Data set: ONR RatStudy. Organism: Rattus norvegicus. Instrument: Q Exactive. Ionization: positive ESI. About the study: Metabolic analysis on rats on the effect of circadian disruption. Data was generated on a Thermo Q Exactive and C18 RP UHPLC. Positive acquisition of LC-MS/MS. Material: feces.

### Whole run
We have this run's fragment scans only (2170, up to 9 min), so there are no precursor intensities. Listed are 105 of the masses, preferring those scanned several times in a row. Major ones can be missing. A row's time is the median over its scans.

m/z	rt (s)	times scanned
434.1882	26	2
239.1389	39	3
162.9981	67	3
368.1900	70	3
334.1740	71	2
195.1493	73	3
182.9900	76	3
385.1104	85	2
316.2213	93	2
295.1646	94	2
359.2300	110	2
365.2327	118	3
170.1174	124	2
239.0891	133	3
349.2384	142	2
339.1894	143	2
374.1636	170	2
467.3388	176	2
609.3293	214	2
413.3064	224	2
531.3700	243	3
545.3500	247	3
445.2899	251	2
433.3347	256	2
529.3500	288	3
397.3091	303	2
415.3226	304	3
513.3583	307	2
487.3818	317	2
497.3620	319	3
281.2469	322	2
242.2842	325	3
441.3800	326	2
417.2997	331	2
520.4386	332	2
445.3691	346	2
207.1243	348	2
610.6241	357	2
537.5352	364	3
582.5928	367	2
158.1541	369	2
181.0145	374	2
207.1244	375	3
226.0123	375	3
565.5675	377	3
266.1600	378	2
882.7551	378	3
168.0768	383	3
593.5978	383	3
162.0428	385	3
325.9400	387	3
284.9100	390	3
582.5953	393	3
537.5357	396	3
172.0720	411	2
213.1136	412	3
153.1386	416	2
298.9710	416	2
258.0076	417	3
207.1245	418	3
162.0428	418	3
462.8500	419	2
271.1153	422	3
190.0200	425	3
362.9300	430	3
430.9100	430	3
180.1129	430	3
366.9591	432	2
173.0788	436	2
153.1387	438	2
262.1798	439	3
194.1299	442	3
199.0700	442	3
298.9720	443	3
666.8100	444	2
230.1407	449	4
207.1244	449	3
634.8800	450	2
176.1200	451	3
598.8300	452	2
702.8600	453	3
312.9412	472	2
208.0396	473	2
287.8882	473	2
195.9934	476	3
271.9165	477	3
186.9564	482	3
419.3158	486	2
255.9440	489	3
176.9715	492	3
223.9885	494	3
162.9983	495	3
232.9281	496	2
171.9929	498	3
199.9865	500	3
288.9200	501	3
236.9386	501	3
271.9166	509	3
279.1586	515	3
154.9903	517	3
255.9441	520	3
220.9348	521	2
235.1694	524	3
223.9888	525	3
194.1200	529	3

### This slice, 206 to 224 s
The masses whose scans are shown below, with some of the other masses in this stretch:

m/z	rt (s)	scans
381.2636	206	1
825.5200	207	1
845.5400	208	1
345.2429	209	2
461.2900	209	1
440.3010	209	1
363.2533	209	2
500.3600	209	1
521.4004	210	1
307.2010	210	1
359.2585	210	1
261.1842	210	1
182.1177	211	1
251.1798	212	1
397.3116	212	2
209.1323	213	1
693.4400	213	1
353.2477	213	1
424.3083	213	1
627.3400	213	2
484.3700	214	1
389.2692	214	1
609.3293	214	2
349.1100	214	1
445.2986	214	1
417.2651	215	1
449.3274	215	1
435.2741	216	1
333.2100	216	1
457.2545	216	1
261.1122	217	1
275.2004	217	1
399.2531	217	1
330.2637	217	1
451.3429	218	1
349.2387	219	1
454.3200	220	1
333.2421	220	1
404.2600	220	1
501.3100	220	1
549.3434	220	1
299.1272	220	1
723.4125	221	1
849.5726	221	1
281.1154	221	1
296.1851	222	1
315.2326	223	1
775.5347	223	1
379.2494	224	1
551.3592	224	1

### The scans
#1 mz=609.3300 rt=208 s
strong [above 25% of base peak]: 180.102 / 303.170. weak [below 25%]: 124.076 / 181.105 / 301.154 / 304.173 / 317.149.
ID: Best ion formula, uncertain: C33H45N4O7+.
Assigned peaks:
  124.076 = C7H10NO+
  180.102 = C10H14NO2+
  301.154 = C17H21N2O3+
  303.170 = C17H23N2O3+
  317.149 = C17H21N2O4+

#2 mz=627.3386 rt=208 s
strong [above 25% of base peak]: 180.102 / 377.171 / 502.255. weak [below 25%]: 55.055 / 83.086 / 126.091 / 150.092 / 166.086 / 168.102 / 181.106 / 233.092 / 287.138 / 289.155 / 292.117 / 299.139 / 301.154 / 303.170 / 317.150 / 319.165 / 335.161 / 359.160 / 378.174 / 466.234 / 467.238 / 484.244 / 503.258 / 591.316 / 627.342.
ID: Likely formula C33H46N4O8 ([M+H]+, ion C33H47N4O8+). Class: Tetrapyrroles and derivatives.
Assigned peaks:
  55.055 = C4H7+
  83.086 = C6H11+
  126.091 = C7H12NO+
  150.092 = C9H12NO+
  166.086 = C9H12NO2+
  168.102 = C9H14NO2+
  180.102 = C10H14NO2+
  233.092 = C12H13N2O3+
  287.138 = C16H19N2O3+
  289.155 = C16H21N2O3+
  292.117 = C15H18NO5+
  299.139 = C17H19N2O3+
  301.154 = C17H21N2O3+
  303.170 = C17H23N2O3+
  317.150 = C17H21N2O4+
  319.165 = C17H23N2O4+
  335.161 = C17H23N2O5+
  359.160 = C19H23N2O5+
  377.171 = C19H25N2O6+
  466.234 = C26H32N3O5+
  484.244 = C26H34N3O6+
  502.255 = C26H36N3O7+
  591.316 = C33H43N4O6+ (loss of 2 H2O)
  627.342 = C33H47N4O8+ (precursor)

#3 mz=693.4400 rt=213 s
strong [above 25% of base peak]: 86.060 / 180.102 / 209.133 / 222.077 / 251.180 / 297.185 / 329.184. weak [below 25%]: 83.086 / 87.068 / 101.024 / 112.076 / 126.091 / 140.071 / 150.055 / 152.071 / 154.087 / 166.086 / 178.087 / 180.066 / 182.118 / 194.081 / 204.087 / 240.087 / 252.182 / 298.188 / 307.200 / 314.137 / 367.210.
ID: Small ions: 154.087 C8H12NO2+, 101.024 C4H5O3+, 86.060 C4H8NO+, 83.086 C6H11+. No formula scored well. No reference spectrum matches.

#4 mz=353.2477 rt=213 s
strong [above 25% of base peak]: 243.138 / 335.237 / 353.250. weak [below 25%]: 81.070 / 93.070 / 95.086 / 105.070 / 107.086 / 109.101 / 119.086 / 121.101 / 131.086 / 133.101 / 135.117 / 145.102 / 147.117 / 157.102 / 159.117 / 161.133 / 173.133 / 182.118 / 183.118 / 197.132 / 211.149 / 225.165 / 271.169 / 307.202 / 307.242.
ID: Composition C24H33O2+; not identified further. May be an in-source fragment.
Assigned peaks:
  81.070 = C6H9+
  93.070 = C7H9+
  95.086 = C7H11+
  105.070 = C8H9+
  107.086 = C8H11+
  109.101 = C8H13+
  119.086 = C9H11+
  121.101 = C9H13+
  131.086 = C10H11+
  133.101 = C10H13+
  135.117 = C10H15+
  145.102 = C11H13+
  147.117 = C11H15+
  157.102 = C12H13+
  159.117 = C12H15+
  161.133 = C12H17+
  173.133 = C13H17+
  183.118 = C14H15+
  197.132 = C15H17+
  211.149 = C16H19+
  225.165 = C17H21+
  243.138 = C16H19O2+
  271.169 = C18H23O2+ (loss of C6H10)
  307.242 = C23H31+ (loss of CH2O2)
  335.237 = C24H31O+ (loss of H2O)
  353.250 = C24H33O2+ (precursor)

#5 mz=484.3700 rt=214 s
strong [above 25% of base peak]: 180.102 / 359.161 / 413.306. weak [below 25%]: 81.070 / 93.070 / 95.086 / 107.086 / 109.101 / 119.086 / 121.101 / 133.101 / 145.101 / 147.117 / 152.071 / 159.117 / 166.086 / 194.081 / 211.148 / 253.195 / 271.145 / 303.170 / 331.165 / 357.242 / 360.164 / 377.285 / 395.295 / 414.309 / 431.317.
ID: Small ions: 159.117 C12H15+, 147.117 C11H15+, 145.101 C11H13+, 133.101 C10H13+, 121.101 C9H13+, 119.086 C9H11+, 109.101 C8H13+, 107.086 C8H11+, 95.086 C7H11+, 93.070 C7H9+, 81.070 C6H9+. No formula scored well. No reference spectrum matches.

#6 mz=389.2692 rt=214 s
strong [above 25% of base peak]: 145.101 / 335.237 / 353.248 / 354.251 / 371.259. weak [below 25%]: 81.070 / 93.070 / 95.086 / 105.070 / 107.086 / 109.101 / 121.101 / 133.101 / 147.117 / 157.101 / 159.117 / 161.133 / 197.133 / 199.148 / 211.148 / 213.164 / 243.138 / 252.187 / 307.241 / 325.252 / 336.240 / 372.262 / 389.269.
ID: Composition C24H37O4+; not identified further. May be an in-source fragment.
Assigned peaks:
  81.070 = C6H9+
  93.070 = C7H9+
  95.086 = C7H11+
  105.070 = C8H9+
  107.086 = C8H11+
  109.101 = C8H13+
  121.101 = C9H13+
  133.101 = C10H13+
  145.101 = C11H13+
  147.117 = C11H15+
  157.101 = C12H13+
  159.117 = C12H15+
  161.133 = C12H17+
  197.133 = C15H17+
  199.148 = C15H19+
  211.148 = C16H19+
  213.164 = C16H21+
  243.138 = C16H19O2+
  252.187 = C19H24+•
  307.241 = C23H31+
  325.252 = C23H33O+ (loss of CH2O2 + H2O)
  335.237 = C24H31O+ (loss of 3 H2O)
  353.248 = C24H33O2+ (loss of 2 H2O)
  371.259 = C24H35O3+ (loss of H2O)
  389.269 = C24H37O4+ (precursor)

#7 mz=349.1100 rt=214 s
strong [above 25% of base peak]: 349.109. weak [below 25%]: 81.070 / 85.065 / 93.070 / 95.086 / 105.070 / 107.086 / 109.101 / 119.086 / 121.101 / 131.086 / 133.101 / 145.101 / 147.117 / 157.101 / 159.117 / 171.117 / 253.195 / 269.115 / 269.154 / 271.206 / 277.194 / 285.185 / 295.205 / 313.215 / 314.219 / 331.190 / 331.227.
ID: Likely formula C16H22O5S ([M+Na]+, ion C16H22NaO5S+).
Assigned peaks:
  81.070 = C6H9+
  85.065 = C5H9O+
  93.070 = C7H9+
  95.086 = C7H11+
  105.070 = C8H9+
  107.086 = C8H11+
  109.101 = C8H13+
  119.086 = C9H11+
  121.101 = C9H13+
  131.086 = C10H11+
  133.101 = C10H13+
  145.101 = C11H13+
  147.117 = C11H15+
  157.101 = C12H13+
  159.117 = C12H15+
  171.117 = C13H15+
  269.115 = C15H18NaO3+ (loss of CH4O2S)
  349.109 = C16H22NaO5S+ (precursor)

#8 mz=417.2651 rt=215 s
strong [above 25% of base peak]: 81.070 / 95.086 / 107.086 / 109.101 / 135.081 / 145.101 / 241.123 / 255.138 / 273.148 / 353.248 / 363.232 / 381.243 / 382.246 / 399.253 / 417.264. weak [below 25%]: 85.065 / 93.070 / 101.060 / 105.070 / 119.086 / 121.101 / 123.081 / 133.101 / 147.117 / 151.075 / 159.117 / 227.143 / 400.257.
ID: Composition C25H37O5+; not identified further.
Assigned peaks:
  81.070 = C6H9+
  85.065 = C5H9O+
  93.070 = C7H9+
  95.086 = C7H11+
  101.060 = C5H9O2+
  105.070 = C8H9+
  107.086 = C8H11+
  109.101 = C8H13+
  119.086 = C9H11+
  121.101 = C9H13+
  123.081 = C8H11O+
  133.101 = C10H13+
  135.081 = C9H11O+
  145.101 = C11H13+
  147.117 = C11H15+
  151.075 = C9H11O2+
  159.117 = C12H15+
  227.143 = C16H19O+
  241.123 = C16H17O2+
  255.138 = C17H19O2+
  273.148 = C17H21O3+
  353.248 = C24H33O2+ (loss of CH2O2 + H2O)
  363.232 = C25H31O2+ (loss of 3 H2O)
  381.243 = C25H33O3+ (loss of 2 H2O)
  399.253 = C25H35O4+ (loss of H2O)
  417.264 = C25H37O5+ (precursor)

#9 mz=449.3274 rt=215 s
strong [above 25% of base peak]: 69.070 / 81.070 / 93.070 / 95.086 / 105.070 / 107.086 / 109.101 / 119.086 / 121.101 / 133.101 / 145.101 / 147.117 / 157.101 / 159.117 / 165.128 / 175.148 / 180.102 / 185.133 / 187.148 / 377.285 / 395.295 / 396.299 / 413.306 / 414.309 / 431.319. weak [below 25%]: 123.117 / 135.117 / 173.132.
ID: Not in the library, but it fragments like 3a,7k-chenodeoxy-cholic-acid (CC(CCC(=O)O)C1CCC2C3C(=O)CC4CC(O)CCC4(C)C3CCC12C) offset by +58.0419 = +C3H6O. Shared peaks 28, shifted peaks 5. Ion C27H45O5+, neutral C27H44O5. Treat the relationship as a lead only.
Assigned peaks:
  81.070 = C6H9+
  93.070 = C7H9+
  95.086 = C7H11+
  105.070 = C8H9+
  107.086 = C8H11+
  109.101 = C8H13+
  119.086 = C9H11+
  121.101 = C9H13+
  133.101 = C10H13+
  135.117 = C10H15+
  145.101 = C11H13+
  147.117 = C11H15+
  157.101 = C12H13+
  159.117 = C12H15+
  165.128 = C11H17O+
  173.132 = C13H17+
  175.148 = C13H19+
  185.133 = C14H17+
  187.148 = C14H19+
  377.285 = C27H37O+
  395.295 = C27H39O2+ (loss of 3 H2O)
  413.306 = C27H41O3+ (loss of 2 H2O)
  431.319 = C27H43O4+ (loss of H2O)

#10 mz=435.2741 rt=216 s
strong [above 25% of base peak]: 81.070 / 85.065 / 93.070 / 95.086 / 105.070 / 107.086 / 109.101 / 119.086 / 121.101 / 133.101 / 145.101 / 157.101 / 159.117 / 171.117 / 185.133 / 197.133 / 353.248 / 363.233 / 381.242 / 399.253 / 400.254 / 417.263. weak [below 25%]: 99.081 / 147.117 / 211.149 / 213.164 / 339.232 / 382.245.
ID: Likely formula C25H38O6 ([M+H]+, ion C25H39O6+).
Assigned peaks:
  81.070 = C6H9+
  85.065 = C5H9O+
  93.070 = C7H9+
  95.086 = C7H11+
  99.081 = C6H11O+
  105.070 = C8H9+
  107.086 = C8H11+
  109.101 = C8H13+
  119.086 = C9H11+
  121.101 = C9H13+
  133.101 = C10H13+
  145.101 = C11H13+
  147.117 = C11H15+
  157.101 = C12H13+
  159.117 = C12H15+
  171.117 = C13H15+
  185.133 = C14H17+
  197.133 = C15H17+
  211.149 = C16H19+
  213.164 = C16H21+
  339.232 = C23H31O2+
  353.248 = C24H33O2+
  363.233 = C25H31O2+
  381.242 = C25H33O3+ (loss of 3 H2O)
  399.253 = C25H35O4+ (loss of 2 H2O)
  417.263 = C25H37O5+ (loss of H2O)

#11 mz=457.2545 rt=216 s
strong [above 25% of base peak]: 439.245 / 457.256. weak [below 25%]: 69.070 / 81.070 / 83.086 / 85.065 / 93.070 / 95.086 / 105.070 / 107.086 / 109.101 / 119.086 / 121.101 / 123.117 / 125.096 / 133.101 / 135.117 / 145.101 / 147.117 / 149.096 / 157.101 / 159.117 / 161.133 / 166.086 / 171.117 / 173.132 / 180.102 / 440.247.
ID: Appears at about the same time as scan 10, and the two masses fit one molecule, C25H38O6, as [M+H]+ there and [M+Na]+ here. The ion is then C25H38NaO6+.
Assigned peaks:
  69.070 = C5H9+
  81.070 = C6H9+
  83.086 = C6H11+
  85.065 = C5H9O+
  93.070 = C7H9+
  95.086 = C7H11+
  105.070 = C8H9+
  107.086 = C8H11+
  109.101 = C8H13+
  119.086 = C9H11+
  121.101 = C9H13+
  123.117 = C9H15+
  125.096 = C8H13O+
  133.101 = C10H13+
  135.117 = C10H15+
  145.101 = C11H13+
  147.117 = C11H15+
  149.096 = C10H13O+
  157.101 = C12H13+
  159.117 = C12H15+
  161.133 = C12H17+
  171.117 = C13H15+
  173.132 = C13H17+
  439.245 = C25H36NaO5+ (loss of H2O)
  457.256 = C25H38NaO6+ (precursor)

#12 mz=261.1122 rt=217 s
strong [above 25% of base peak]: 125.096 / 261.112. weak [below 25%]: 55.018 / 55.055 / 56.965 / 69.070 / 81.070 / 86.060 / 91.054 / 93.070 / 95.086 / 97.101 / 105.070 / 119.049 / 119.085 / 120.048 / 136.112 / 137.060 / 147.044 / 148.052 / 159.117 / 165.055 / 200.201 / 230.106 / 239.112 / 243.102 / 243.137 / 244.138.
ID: Composition C15H17O4+; not identified further.
Assigned peaks:
  55.018 = C3H3O+
  55.055 = C4H7+
  69.070 = C5H9+
  81.070 = C6H9+
  91.054 = C7H7+
  93.070 = C7H9+
  95.086 = C7H11+
  97.101 = C7H13+
  105.070 = C8H9+
  119.049 = C8H7O+
  119.085 = C9H11+
  125.096 = C8H13O+
  137.060 = C8H9O2+
  147.044 = C9H7O2+
  148.052 = C9H8O2+•
  159.117 = C12H15+
  165.055 = C9H9O3+ (loss of C6H8O)
  243.102 = C15H15O3+ (loss of H2O)
  261.112 = C15H17O4+ (precursor)

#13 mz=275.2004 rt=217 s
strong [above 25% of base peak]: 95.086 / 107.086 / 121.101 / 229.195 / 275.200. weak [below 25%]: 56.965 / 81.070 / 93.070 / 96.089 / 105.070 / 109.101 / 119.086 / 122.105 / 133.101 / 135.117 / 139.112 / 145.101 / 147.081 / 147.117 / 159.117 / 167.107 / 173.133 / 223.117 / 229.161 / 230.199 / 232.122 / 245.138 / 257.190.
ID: Composition C18H27O2+; not identified further.
Assigned peaks:
  81.070 = C6H9+
  93.070 = C7H9+
  95.086 = C7H11+
  105.070 = C8H9+
  107.086 = C8H11+
  109.101 = C8H13+
  119.086 = C9H11+
  121.101 = C9H13+
  133.101 = C10H13+
  135.117 = C10H15+
  139.112 = C9H15O+
  145.101 = C11H13+
  147.081 = C10H11O+
  147.117 = C11H15+
  159.117 = C12H15+
  167.107 = C10H15O2+
  173.133 = C13H17+
  229.195 = C17H25+ (loss of CH2O2)
  257.190 = C18H25O+ (loss of H2O)
  275.200 = C18H27O2+ (precursor)

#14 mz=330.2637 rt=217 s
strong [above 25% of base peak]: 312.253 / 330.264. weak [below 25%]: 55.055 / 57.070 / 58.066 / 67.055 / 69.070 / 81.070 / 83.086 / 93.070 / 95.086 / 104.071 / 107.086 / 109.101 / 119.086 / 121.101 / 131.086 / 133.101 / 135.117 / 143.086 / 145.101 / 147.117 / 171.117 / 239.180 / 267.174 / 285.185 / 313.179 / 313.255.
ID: Composition C18H36NO4+; not identified further.
Assigned peaks:
  55.055 = C4H7+
  57.070 = C4H9+
  58.066 = C3H8N+
  67.055 = C5H7+
  69.070 = C5H9+
  81.070 = C6H9+
  83.086 = C6H11+
  93.070 = C7H9+
  95.086 = C7H11+
  104.071 = C4H10NO2+
  107.086 = C8H11+
  109.101 = C8H13+
  119.086 = C9H11+
  121.101 = C9H13+
  131.086 = C10H11+
  133.101 = C10H13+
  135.117 = C10H15+
  143.086 = C11H11+
  145.101 = C11H13+
  147.117 = C11H15+
  171.117 = C13H15+
  312.253 = C18H34NO3+ (loss of H2O)
  330.264 = C18H36NO4+ (precursor)

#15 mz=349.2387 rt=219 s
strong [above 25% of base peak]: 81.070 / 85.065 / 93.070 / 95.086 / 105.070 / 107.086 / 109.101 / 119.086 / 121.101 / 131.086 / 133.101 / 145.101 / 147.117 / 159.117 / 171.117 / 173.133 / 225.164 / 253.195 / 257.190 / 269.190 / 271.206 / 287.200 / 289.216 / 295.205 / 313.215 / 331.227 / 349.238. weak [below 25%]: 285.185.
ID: Likely formula C21H32O4 ([M+H]+, ion C21H33O4+).
Possible structures for C21H32O4 [M+H]+ (probability):
  Alfadolone, CC12CC(=O)C3C(CCC4CC(O)CCC43C)C1CCC2C(=O)CO: 0.16
  CC(=O)C1(O)CCC2C3CCC4CC(O)CCC4(C)C3C(=O)CC21C: 0.09
  CC(=O)C1CCC2C3CCC4CC(O)C(O)CC4(C)C3C(=O)CC12C: 0.07
  CC(=O)C1CCC2C3CC(=O)C4CC(O)C(O)CC4(C)C3CCC12C: 0.05
  CC(=O)C1(O)CCC2C3CC(=O)C4CC(O)CCC4(C)C3CCC21C: 0.05
  something else: 0.58
Assigned peaks:
  81.070 = C6H9+
  85.065 = C5H9O+
  93.070 = C7H9+
  95.086 = C7H11+
  105.070 = C8H9+
  107.086 = C8H11+
  109.101 = C8H13+
  119.086 = C9H11+
  121.101 = C9H13+
  131.086 = C10H11+
  133.101 = C10H13+
  145.101 = C11H13+
  147.117 = C11H15+
  159.117 = C12H15+
  171.117 = C13H15+
  173.133 = C13H17+
  253.195 = C19H25+
  257.190 = C18H25O+ (loss of C3H8O3)
  269.190 = C19H25O+
  271.206 = C19H27O+ (loss of C2H6O3)
  285.185 = C19H25O2+
  287.200 = C19H27O2+ (loss of C2H6O2)
  289.216 = C19H29O2+ (loss of C2H4O2)
  295.205 = C21H27O+ (loss of 3 H2O)
  313.215 = C21H29O2+ (loss of 2 H2O)
  331.227 = C21H31O3+ (loss of H2O)
  349.238 = C21H33O4+ (precursor)

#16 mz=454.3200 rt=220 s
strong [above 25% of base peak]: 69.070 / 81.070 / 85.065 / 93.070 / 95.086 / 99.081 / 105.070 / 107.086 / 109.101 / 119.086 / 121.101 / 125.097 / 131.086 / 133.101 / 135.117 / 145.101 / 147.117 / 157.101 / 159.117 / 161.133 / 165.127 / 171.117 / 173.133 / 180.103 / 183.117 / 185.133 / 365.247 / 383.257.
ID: Composition C25H44NO6+; not identified further. Class: Steroids and steroid derivatives.
Assigned peaks:
  69.070 = C5H9+
  81.070 = C6H9+
  85.065 = C5H9O+
  93.070 = C7H9+
  95.086 = C7H11+
  99.081 = C6H11O+
  105.070 = C8H9+
  107.086 = C8H11+
  109.101 = C8H13+
  119.086 = C9H11+
  121.101 = C9H13+
  125.097 = C8H13O+
  131.086 = C10H11+
  133.101 = C10H13+
  135.117 = C10H15+
  145.101 = C11H13+
  147.117 = C11H15+
  157.101 = C12H13+
  159.117 = C12H15+
  161.133 = C12H17+
  165.127 = C11H17O+
  171.117 = C13H15+
  173.133 = C13H17+
  180.103 = C10H14NO2+
  183.117 = C14H15+
  185.133 = C14H17+
  365.247 = C25H33O2+
  383.257 = C25H35O3+

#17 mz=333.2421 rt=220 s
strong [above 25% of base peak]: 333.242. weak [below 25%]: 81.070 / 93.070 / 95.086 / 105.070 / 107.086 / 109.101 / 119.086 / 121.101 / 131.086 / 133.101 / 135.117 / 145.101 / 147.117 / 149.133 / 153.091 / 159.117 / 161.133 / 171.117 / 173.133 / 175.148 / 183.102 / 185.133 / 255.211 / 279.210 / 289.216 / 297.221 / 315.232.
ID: Composition C21H33O3+; not identified further. Class: Steroids and steroid derivatives.
Assigned peaks:
  81.070 = C6H9+
  93.070 = C7H9+
  95.086 = C7H11+
  105.070 = C8H9+
  107.086 = C8H11+
  109.101 = C8H13+
  119.086 = C9H11+
  121.101 = C9H13+
  131.086 = C10H11+
  133.101 = C10H13+
  135.117 = C10H15+
  145.101 = C11H13+
  147.117 = C11H15+
  149.133 = C11H17+
  153.091 = C9H13O2+
  159.117 = C12H15+
  161.133 = C12H17+
  171.117 = C13H15+
  173.133 = C13H17+
  175.148 = C13H19+
  183.102 = C10H15O3+
  185.133 = C14H17+
  255.211 = C19H27+ (loss of C2H6O3)
  279.210 = C21H27+ (loss of 3 H2O)
  289.216 = C19H29O2+ (loss of C2H4O)
  297.221 = C21H29O+ (loss of 2 H2O)
  315.232 = C21H31O2+ (loss of H2O)
  333.242 = C21H33O3+ (precursor)

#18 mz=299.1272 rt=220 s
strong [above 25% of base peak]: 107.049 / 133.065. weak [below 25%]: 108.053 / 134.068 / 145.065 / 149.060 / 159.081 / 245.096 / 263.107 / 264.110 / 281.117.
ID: Neutral formula C18H18O4 ([M+H]+); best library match Enterolactone, SMILES O=C1OCC(Cc2cccc(O)c2)C1Cc1cccc(O)c1.
Assigned peaks:
  107.049 = C7H7O+ from *Cc1cccc(O)c1
  133.065 = C9H9O+
  145.065 = C10H9O+
  149.060 = C9H9O2+
  159.081 = C11H11O+
  245.096 = C18H13O+ (loss of 3 H2O)
  263.107 = C18H15O2+ (loss of 2 H2O)
  281.117 = C18H17O3+ (loss of H2O)

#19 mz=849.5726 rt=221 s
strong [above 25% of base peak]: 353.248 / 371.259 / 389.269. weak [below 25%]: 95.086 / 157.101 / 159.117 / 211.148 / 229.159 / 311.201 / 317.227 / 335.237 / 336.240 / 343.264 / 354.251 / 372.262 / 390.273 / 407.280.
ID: Composition C48H81O12+; not identified further.
Assigned peaks:
  95.086 = C7H11+
  157.101 = C12H13+
  159.117 = C12H15+
  211.148 = C16H19+
  229.159 = C16H21O+
  311.201 = C21H27O2+
  317.227 = C24H29+
  335.237 = C24H31O+
  343.264 = C23H35O2+
  353.248 = C24H33O2+
  371.259 = C24H35O3+
  389.269 = C24H37O4+
  407.280 = C24H39O5+

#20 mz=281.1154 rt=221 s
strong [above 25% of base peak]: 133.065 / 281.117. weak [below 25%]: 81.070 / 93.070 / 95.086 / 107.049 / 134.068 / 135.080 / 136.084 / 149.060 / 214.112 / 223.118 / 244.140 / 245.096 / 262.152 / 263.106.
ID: Appears at about the same time as scan 18, and the two masses fit one molecule, C18H18O4, as [M+H]+ there and [M+H-H2O]+ here. That would make the ion C18H17O3+.
Assigned peaks:
  81.070 = C6H9+
  93.070 = C7H9+
  95.086 = C7H11+
  107.049 = C7H7O+
  133.065 = C9H9O+
  135.080 = C9H11O+
  149.060 = C9H9O2+
  245.096 = C18H13O+ (loss of 2 H2O)
  263.106 = C18H15O2+ (loss of H2O)
  281.117 = C18H17O3+ (precursor)

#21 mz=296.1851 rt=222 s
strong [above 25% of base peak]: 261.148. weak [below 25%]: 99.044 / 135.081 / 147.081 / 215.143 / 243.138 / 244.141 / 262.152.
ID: Best ion formula, uncertain: C16H26NO4+.
Assigned peaks:
  99.044 = C5H7O2+
  135.081 = C9H11O+
  147.081 = C10H11O+
  215.143 = C15H19O+
  243.138 = C16H19O2+ (loss of 2 H2O + NH3)
  261.148 = C16H21O3+ (loss of H2O + NH3)

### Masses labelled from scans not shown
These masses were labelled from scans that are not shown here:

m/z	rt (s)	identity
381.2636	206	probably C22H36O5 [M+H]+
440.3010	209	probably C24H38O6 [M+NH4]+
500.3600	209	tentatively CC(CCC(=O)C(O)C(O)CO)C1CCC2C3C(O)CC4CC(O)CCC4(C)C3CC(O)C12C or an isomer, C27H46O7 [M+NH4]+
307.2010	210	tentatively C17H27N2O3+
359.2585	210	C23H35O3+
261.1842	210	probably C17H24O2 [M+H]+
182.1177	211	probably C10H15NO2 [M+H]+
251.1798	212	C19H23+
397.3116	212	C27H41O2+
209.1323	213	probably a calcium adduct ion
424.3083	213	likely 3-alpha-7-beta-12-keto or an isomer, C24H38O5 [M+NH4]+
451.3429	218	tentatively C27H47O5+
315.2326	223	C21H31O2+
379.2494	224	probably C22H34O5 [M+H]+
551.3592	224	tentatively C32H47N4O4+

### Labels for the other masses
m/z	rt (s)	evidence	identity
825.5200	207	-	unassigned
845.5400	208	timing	probably [2M+H]+ of the molecule that gives 440.3010 (C24H38O6)
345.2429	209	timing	probably [M+H-2H2O]+ of the molecule that gives 381.2636 (C22H36O5)
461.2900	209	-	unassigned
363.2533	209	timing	probably [M+H-H2O]+ of the molecule that gives 381.2636 (C22H36O5)
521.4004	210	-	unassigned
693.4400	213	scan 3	unassigned
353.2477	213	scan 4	C24H33O2+
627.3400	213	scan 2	probably C33H46N4O8 [M+H]+
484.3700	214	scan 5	unassigned
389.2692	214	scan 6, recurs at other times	C24H37O4+ (perhaps background, or a peak's tail)
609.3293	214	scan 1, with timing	probably [M+H-H2O]+ of the molecule that gives 627.3400 (C33H46N4O8)
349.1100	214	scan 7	probably C16H22O5S [M+Na]+
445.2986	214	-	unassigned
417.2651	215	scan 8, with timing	probably [M+H-H2O]+ of the molecule that gives 435.2741 (C25H38O6)
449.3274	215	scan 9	C27H45O5+
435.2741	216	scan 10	probably C25H38O6 [M+H]+
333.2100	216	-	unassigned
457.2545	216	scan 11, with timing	probably [M+Na]+ of the molecule that gives 435.2741 (C25H38O6)
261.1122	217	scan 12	C15H17O4+
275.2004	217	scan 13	C18H27O2+
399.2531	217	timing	probably [M+H-2H2O]+ of the molecule that gives 435.2741 (C25H38O6)
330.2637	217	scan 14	C18H36NO4+
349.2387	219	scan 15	probably C21H32O4 [M+H]+
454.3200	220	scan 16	C25H44NO6+
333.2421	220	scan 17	C21H33O3+
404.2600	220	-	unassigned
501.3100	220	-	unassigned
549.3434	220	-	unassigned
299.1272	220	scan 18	putatively Enterolactone, C18H18O4 [M+H]+
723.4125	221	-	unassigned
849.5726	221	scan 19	C48H81O12+
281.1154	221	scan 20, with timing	probably [M+H-H2O]+ of the molecule that gives 299.1272 (putatively Enterolactone)
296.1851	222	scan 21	tentatively C16H26NO4+
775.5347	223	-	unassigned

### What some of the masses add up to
- At 206 s, 3 masses probably come from one molecule, C22H36O5: 381.2636 [M+H]+, 363.2533 [M+H-H2O]+ and 345.2429 [M+H-2H2O]+.
- At 209 s, 2 masses probably come from one molecule, C24H38O6: 440.3010 [M+NH4]+ and 845.5400 [2M+H]+.
- At 213 s, 2 masses probably come from one molecule, C33H46N4O8: 627.3400 [M+H]+ and 609.3293 [M+H-H2O]+.
- At 216 s, 4 masses probably come from one molecule, C25H38O6: 435.2741 [M+H]+, 457.2545 [M+Na]+, 417.2651 [M+H-H2O]+ and 399.2531 [M+H-2H2O]+.
- At 220 s, 2 masses probably come from one molecule, putatively Enterolactone (C18H18O4): 299.1272 [M+H]+ and 281.1154 [M+H-H2O]+.